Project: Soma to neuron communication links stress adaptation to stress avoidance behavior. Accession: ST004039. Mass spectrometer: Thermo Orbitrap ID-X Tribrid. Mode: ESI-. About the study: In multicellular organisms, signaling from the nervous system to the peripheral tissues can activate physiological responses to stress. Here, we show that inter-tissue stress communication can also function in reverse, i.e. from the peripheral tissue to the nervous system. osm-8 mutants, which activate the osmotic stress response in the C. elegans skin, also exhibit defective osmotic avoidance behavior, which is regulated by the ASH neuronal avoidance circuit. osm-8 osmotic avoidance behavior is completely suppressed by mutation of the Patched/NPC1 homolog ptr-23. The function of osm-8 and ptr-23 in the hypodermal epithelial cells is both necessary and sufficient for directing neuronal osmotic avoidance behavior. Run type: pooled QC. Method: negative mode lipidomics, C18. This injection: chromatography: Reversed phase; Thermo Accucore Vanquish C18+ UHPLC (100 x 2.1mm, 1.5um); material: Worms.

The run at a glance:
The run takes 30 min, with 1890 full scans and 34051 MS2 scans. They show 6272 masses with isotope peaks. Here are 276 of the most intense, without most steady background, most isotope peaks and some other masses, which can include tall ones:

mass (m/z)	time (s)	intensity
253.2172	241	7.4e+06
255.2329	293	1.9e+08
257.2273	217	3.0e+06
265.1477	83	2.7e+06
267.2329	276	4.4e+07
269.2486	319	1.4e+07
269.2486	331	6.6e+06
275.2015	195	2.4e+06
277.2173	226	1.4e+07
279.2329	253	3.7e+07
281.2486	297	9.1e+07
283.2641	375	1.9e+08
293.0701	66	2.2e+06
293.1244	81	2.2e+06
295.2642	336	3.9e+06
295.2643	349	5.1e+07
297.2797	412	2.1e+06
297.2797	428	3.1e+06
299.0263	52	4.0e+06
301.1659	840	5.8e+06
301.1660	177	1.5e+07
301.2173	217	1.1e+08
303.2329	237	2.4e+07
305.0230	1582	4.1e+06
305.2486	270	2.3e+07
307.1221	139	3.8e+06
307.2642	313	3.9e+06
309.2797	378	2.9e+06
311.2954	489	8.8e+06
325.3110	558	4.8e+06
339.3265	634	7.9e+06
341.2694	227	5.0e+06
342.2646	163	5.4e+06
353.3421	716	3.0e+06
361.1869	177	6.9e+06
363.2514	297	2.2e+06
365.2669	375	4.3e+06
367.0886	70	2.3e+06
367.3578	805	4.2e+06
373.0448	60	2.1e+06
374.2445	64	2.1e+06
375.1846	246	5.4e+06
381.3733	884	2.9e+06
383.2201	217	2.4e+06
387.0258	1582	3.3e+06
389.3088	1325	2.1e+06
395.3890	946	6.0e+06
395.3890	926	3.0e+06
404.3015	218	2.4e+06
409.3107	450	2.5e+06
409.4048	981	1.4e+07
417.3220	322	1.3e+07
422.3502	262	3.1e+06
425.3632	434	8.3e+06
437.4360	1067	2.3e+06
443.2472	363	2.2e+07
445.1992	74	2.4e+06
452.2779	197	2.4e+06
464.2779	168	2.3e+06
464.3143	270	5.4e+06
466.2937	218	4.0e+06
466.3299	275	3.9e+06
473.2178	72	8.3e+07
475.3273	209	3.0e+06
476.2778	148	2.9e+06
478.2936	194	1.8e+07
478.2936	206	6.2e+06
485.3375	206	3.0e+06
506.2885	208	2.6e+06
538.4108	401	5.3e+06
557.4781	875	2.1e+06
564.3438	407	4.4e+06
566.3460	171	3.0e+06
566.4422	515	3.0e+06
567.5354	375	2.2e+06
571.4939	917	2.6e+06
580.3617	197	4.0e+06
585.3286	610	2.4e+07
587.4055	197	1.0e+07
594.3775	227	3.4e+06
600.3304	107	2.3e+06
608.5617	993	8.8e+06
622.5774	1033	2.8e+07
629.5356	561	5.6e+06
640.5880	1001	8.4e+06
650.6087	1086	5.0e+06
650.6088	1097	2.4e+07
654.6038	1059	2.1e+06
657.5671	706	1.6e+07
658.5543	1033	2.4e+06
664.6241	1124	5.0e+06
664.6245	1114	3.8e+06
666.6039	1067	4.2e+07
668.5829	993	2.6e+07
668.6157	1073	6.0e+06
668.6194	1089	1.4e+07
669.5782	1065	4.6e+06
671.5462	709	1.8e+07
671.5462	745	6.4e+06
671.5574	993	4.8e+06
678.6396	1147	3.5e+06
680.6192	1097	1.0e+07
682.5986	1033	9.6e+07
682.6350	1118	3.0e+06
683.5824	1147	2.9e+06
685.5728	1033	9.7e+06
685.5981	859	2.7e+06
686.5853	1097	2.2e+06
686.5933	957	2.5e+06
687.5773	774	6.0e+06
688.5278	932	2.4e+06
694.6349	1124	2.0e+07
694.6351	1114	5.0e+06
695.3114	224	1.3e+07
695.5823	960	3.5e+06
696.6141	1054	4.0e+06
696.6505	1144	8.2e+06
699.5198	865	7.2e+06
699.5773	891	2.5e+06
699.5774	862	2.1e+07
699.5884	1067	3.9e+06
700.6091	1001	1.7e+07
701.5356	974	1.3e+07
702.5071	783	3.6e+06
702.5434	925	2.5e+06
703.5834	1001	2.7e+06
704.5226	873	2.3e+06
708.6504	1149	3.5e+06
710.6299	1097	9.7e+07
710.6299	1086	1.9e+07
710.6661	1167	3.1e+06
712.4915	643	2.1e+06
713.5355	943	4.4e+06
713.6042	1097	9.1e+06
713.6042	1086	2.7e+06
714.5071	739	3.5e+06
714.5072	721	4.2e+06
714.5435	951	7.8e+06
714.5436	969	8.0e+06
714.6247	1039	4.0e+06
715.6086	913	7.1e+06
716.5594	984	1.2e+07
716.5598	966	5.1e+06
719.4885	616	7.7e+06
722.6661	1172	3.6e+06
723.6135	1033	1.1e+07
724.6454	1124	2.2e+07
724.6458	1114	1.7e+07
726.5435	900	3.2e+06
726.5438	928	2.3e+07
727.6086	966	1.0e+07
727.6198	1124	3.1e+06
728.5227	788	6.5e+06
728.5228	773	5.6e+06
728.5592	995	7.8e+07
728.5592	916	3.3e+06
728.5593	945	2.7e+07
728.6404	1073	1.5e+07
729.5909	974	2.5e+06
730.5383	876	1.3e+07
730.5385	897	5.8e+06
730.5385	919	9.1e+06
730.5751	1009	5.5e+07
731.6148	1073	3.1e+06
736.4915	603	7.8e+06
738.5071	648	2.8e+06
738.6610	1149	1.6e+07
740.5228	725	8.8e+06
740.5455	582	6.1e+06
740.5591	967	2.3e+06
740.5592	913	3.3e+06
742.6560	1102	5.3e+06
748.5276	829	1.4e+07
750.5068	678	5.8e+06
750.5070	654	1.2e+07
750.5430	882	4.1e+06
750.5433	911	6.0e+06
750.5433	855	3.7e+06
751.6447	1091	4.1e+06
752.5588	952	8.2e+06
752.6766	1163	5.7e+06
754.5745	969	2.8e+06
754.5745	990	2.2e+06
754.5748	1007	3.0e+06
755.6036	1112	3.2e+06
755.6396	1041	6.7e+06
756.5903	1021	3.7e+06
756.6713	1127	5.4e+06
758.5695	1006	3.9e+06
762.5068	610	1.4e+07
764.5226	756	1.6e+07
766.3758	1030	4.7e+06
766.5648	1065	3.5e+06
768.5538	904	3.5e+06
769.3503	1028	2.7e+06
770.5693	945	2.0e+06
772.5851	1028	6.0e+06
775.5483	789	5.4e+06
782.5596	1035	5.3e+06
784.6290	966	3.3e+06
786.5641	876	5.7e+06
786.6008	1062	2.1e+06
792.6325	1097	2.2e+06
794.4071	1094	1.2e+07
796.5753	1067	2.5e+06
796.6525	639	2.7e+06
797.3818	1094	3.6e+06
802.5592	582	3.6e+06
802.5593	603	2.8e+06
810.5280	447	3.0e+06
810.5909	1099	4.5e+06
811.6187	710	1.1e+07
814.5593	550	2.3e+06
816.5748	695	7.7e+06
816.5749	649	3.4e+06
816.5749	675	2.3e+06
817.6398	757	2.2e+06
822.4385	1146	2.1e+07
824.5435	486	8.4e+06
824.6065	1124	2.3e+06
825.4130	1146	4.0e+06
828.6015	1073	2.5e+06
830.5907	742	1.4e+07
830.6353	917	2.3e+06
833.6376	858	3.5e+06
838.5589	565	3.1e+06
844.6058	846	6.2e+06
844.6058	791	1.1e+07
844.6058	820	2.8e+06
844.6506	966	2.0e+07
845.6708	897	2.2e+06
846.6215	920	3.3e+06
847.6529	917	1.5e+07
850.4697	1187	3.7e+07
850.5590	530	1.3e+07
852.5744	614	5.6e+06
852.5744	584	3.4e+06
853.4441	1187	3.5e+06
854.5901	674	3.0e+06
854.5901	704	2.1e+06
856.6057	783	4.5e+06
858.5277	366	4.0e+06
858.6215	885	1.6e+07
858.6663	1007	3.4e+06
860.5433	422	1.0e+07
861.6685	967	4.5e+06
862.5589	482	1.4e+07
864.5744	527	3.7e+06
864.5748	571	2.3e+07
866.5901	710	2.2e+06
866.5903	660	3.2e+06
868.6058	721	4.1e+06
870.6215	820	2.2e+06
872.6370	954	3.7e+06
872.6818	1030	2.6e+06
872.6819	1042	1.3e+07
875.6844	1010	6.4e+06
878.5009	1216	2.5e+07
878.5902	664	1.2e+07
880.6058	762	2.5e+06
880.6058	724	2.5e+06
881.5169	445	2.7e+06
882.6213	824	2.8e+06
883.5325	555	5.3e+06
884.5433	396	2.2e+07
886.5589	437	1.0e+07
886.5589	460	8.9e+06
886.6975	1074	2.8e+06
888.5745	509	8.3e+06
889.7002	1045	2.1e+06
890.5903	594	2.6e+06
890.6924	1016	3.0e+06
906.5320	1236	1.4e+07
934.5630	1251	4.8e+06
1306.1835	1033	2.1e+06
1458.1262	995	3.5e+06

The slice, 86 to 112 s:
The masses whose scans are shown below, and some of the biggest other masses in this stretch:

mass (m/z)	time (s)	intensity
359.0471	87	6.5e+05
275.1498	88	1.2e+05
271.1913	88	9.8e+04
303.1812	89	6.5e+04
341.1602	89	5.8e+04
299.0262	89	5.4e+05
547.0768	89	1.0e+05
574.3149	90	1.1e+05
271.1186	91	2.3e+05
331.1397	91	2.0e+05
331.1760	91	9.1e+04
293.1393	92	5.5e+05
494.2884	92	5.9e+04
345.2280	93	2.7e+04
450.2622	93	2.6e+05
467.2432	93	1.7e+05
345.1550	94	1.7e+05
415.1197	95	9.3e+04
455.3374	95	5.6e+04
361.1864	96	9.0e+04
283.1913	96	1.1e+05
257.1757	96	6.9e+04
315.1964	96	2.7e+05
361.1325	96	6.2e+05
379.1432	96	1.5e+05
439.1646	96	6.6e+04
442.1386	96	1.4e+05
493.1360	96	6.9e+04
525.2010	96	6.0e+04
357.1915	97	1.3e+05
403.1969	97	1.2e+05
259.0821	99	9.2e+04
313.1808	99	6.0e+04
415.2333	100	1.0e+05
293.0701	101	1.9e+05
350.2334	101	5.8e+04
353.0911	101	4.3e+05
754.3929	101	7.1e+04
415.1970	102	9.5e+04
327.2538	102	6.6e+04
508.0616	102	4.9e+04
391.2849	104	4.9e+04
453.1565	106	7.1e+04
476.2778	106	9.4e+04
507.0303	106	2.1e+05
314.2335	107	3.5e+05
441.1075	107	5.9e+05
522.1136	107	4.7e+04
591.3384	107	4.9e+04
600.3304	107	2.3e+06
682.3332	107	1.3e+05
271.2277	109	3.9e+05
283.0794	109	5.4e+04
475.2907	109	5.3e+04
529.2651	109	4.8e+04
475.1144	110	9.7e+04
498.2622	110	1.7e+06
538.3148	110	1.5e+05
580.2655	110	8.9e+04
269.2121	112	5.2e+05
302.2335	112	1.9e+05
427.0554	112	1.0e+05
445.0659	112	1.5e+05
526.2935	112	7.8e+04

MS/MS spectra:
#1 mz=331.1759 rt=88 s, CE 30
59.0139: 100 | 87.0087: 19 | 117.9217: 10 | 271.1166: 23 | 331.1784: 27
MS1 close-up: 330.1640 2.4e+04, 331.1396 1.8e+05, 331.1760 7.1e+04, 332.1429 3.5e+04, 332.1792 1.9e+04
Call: Ion formula C16H27O7-; adduct and structure open. (p = 0.98).
Peak assignments:
59.0139 = C2H3O2-
87.0087 = C3H3O3-
331.1784 = precursor

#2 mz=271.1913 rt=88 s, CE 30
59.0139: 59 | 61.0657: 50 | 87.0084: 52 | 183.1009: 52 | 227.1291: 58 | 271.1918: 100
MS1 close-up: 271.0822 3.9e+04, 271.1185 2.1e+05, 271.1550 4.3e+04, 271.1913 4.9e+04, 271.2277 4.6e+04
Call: Ion formula C15H27O4-; adduct and structure open. (p = 0.92).
Peak assignments:
59.0139 = C2H3O2-
61.0657 = C3H9O-
87.0084 = C3H3O3-
227.1291 = C12H19O4- (loss of C3H8)
271.1918 = precursor

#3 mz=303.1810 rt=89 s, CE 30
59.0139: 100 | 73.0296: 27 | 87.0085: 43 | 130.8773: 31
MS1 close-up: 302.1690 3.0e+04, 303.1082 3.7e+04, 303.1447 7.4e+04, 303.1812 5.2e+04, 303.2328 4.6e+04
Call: Ion formula C15H27O6-; adduct and structure open. (p = 0.94).
Peak assignments:
59.0139 = C2H3O2-
73.0296 = C3H5O2-
87.0085 = C3H3O3-

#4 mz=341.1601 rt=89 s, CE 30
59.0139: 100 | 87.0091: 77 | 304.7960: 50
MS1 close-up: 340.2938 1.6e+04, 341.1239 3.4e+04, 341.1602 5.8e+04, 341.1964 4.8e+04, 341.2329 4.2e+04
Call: Ion formula C17H25O7-; adduct and structure open. (p = 0.93).
Peak assignments:
59.0139 = C2H3O2-
87.0091 = C3H3O3-

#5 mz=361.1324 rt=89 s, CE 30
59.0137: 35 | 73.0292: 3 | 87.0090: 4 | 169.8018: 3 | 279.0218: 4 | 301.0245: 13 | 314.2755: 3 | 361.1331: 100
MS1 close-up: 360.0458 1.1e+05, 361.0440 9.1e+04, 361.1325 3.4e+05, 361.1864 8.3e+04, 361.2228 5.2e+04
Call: Unknown.

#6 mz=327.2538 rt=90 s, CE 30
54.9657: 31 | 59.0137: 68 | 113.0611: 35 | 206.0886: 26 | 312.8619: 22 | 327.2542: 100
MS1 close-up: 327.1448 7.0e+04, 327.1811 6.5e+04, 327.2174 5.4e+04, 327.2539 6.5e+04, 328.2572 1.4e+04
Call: Ion formula C19H35O4-; adduct and structure open. (p = 0.91).
Peak assignments:
59.0137 = C2H3O2-
113.0611 = C6H9O2-
327.2542 = precursor

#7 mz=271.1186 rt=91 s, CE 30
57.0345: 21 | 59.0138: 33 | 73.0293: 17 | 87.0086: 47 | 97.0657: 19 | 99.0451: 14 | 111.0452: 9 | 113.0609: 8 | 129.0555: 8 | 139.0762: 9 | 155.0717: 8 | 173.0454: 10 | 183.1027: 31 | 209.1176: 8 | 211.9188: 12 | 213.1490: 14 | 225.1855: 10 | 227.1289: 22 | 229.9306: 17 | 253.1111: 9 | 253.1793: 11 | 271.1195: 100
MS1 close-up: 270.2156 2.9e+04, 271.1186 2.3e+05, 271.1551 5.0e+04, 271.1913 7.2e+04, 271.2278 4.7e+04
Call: Ion formula C13H19O6-; adduct and structure open. (p = 0.97).
Peak assignments:
57.0345 = C3H5O-
59.0138 = C2H3O2-
73.0293 = C3H5O2-
87.0086 = C3H3O3-
97.0657 = C6H9O-
99.0451 = C5H7O2-
111.0452 = C6H7O2-
113.0609 = C6H9O2-
129.0555 = C6H9O3-
139.0762 = C8H11O2-
155.0717 = C8H11O3-
173.0454 = C7H9O5- (loss of C6H10O)
183.1027 = C10H15O3- (loss of C3H4O3)
209.1176 = C12H17O3- (loss of CH2O3)
227.1289 = C12H19O4- (loss of CO2)
271.1195 = precursor

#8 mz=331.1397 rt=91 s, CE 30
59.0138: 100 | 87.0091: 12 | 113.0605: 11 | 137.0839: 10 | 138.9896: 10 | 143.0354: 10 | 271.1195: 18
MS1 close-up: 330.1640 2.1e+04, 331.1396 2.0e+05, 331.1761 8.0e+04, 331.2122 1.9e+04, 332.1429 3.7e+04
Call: Ion formula C15H23O8-; adduct and structure open. (p = 0.99).
Peak assignments:
59.0138 = C2H3O2-
87.0091 = C3H3O3-
113.0605 = C6H9O2-
143.0354 = C6H7O4-
271.1195 = C13H19O6- (loss of C2H4O2)

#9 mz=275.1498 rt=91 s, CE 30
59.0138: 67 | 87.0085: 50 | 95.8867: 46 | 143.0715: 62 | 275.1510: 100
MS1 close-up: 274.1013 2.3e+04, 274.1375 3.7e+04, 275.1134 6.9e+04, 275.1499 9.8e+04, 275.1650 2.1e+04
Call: Ion formula C13H23O6-; adduct and structure open. (p = 0.90).
Peak assignments:
59.0138 = C2H3O2-
87.0085 = C3H3O3-
143.0715 = C7H11O3-
275.1510 = precursor

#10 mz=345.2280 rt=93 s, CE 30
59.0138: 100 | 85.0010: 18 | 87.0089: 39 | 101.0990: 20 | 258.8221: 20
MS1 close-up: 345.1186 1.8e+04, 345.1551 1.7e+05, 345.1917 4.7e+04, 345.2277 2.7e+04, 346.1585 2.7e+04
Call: Ion formula C18H33O6-; adduct and structure open. (p = 0.97).
Peak assignments:
59.0138 = C2H3O2-
87.0089 = C3H3O3-

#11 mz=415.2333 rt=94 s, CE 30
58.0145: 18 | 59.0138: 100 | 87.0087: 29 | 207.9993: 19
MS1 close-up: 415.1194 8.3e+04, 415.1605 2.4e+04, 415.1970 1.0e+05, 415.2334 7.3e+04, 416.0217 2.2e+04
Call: Ion formula C21H35O8-; adduct and structure open. (p = 0.91).
Peak assignments:
59.0138 = C2H3O2-
87.0087 = C3H3O3-

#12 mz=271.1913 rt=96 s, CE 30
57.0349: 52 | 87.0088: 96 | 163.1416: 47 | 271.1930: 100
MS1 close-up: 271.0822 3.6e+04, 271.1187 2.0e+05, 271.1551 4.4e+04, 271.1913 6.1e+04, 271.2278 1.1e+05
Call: Ion formula C15H27O4-; adduct and structure open. (p = 0.96).
Peak assignments:
57.0349 = C3H5O-
87.0088 = C3H3O3-
271.1930 = precursor

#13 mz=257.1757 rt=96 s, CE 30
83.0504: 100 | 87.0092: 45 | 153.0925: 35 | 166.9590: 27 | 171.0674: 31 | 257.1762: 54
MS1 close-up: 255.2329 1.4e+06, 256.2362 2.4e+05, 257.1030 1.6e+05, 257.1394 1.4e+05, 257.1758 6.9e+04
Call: Ion formula C14H25O4-; adduct and structure open. (p = 0.95).
Peak assignments:
83.0504 = C5H7O-
87.0092 = C3H3O3-
153.0925 = C9H13O2-
257.1762 = precursor

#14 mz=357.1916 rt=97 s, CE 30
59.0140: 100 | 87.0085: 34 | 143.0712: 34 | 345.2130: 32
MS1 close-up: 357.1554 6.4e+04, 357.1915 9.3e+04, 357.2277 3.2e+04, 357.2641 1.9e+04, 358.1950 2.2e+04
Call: Ion formula C18H29O7-; adduct and structure open. (p = 0.93).
Peak assignments:
59.0140 = C2H3O2-
87.0085 = C3H3O3-
143.0712 = C7H11O3-

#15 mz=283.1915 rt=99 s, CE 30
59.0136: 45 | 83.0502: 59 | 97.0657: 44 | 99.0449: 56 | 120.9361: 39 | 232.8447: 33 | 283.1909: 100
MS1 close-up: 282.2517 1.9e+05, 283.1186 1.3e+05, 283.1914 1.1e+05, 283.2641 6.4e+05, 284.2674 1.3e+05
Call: Ion formula C16H27O4-; adduct and structure open. (p = 0.97).
Peak assignments:
59.0136 = C2H3O2-
83.0502 = C5H7O-
97.0657 = C6H9O-
99.0449 = C5H7O2-
283.1909 = precursor

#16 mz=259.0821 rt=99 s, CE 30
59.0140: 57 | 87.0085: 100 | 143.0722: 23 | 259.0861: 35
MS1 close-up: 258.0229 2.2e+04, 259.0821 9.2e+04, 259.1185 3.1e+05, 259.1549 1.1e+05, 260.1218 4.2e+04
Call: Ion formula C11H15O7-; adduct and structure open. (p = 0.99).
Peak assignments:
59.0140 = C2H3O2-
87.0085 = C3H3O3-
143.0722 = C7H11O3-

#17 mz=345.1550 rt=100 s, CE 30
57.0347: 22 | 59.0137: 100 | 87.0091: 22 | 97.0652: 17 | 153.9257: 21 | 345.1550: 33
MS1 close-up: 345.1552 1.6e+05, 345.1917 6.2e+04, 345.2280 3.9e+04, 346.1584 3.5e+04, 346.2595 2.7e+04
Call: Ion formula C16H25O8-; adduct and structure open. (p = 0.98).
Peak assignments:
57.0347 = C3H5O-
59.0137 = C2H3O2-
87.0091 = C3H3O3-
97.0652 = C6H9O-
345.1550 = precursor

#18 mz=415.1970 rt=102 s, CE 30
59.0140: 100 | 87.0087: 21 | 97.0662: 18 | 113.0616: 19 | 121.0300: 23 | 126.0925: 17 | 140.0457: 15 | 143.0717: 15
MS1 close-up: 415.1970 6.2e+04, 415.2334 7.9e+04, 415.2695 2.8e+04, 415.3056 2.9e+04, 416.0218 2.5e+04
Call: Ion formula C20H31O9-; adduct and structure open. (p = 0.98).
Peak assignments:
59.0140 = C2H3O2-
87.0087 = C3H3O3-
97.0662 = C6H9O-
113.0616 = C6H9O2-
121.0300 = C7H5O2-
143.0717 = C7H11O3-

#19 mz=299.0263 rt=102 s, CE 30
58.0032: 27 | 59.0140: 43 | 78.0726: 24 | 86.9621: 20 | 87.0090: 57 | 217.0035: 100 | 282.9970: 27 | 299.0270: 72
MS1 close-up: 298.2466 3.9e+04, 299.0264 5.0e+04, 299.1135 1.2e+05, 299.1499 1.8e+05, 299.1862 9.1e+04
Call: Unknown. The spectrum may be mixed.

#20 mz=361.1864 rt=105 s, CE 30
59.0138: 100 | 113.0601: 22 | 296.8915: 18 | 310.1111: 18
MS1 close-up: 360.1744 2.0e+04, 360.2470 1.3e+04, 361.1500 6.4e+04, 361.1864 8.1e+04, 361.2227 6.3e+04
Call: Ion formula C17H29O8-; adduct and structure open. (p = 0.99).
Peak assignments:
59.0138 = C2H3O2-
113.0601 = C6H9O2-

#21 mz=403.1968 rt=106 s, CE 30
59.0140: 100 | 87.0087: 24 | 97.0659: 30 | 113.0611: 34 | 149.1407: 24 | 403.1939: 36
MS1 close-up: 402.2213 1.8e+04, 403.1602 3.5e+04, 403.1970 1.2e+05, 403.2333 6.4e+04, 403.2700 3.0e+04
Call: Ion formula C19H31O9-; adduct and structure open. (p = 0.90).
Peak assignments:
59.0140 = C2H3O2-
87.0087 = C3H3O3-
97.0659 = C6H9O-
113.0611 = C6H9O2-
403.1939 = precursor

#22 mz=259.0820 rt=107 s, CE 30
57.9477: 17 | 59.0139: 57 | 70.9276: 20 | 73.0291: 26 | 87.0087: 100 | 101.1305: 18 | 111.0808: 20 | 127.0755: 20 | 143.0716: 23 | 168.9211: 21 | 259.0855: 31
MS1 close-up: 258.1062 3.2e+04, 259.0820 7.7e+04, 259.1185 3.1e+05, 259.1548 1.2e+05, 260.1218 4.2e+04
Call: Ion formula C11H15O7-; adduct and structure open. (p = 0.99).
Peak assignments:
59.0139 = C2H3O2-
73.0291 = C3H5O2-
87.0087 = C3H3O3-
111.0808 = C7H11O-
127.0755 = C7H11O2-
143.0716 = C7H11O3-

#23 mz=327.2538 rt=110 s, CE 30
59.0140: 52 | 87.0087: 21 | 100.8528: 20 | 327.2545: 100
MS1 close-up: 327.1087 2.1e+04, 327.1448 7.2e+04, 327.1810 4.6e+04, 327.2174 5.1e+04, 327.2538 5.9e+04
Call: Ion formula C19H35O4-; adduct and structure open. (p = 0.98).
Peak assignments:
59.0140 = C2H3O2-
87.0087 = C3H3O3-
327.2545 = precursor

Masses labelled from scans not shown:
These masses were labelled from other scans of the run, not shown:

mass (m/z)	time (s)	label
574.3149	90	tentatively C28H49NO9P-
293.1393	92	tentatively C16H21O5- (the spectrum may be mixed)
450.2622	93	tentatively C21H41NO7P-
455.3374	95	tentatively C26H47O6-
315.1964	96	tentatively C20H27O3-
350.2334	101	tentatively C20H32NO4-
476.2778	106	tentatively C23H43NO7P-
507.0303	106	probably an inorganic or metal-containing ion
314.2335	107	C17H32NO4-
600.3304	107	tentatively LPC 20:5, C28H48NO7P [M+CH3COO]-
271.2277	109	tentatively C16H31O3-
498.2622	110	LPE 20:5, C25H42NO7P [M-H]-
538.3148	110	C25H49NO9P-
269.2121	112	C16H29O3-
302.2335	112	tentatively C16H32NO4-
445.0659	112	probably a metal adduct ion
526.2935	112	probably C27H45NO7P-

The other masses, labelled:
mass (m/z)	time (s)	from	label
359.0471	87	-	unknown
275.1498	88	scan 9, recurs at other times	C13H23O6- (perhaps background, or a peak's tail)
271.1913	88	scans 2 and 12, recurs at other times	C15H27O4- (perhaps background, or a peak's tail)
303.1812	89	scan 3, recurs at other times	C15H27O6- (perhaps background, or a peak's tail)
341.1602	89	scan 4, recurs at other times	C17H25O7- (perhaps background, or a peak's tail)
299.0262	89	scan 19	unknown
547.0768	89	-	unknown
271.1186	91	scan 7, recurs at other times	C13H19O6- (perhaps background, or a peak's tail)
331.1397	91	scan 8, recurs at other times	C15H23O8- (perhaps background, or a peak's tail)
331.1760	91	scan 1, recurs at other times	C16H27O7- (perhaps background, or a peak's tail)
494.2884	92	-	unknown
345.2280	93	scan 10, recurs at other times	C18H33O6- (perhaps background, or a peak's tail)
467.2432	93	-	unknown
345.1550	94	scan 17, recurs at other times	C16H25O8- (perhaps background, or a peak's tail)
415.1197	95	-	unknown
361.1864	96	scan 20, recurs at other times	C17H29O8- (perhaps background, or a peak's tail)
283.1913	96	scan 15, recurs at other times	C16H27O4- (perhaps background, or a peak's tail)
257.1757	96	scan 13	C14H25O4-
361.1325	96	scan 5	unknown
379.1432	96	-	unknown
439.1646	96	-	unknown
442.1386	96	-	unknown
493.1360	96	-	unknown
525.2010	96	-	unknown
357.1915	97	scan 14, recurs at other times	C18H29O7- (perhaps background, or a peak's tail)
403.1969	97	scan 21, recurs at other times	C19H31O9- (perhaps background, or a peak's tail)
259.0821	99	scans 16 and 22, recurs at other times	C11H15O7- (perhaps background, or a peak's tail)
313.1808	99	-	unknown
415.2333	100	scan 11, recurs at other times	C21H35O8- (perhaps background, or a peak's tail)
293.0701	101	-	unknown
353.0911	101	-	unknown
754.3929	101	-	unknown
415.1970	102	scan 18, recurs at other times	C20H31O9- (perhaps background, or a peak's tail)
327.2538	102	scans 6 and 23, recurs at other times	C19H35O4- (perhaps background, or a peak's tail)
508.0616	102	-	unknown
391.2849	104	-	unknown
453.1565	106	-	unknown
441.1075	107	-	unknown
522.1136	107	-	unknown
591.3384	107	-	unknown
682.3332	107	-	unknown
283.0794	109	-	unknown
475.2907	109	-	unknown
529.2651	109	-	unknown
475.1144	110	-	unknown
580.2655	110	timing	probably [M-H+CH3COONa]- of the molecule that gives 498.2622 (LPE 20:5)
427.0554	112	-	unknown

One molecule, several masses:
- At 110 s, 2 masses probably come from one molecule, LPE 20:5 (C25H42NO7P): 498.2622 [M-H]- and 580.2655 [M-H+CH3COONa]-.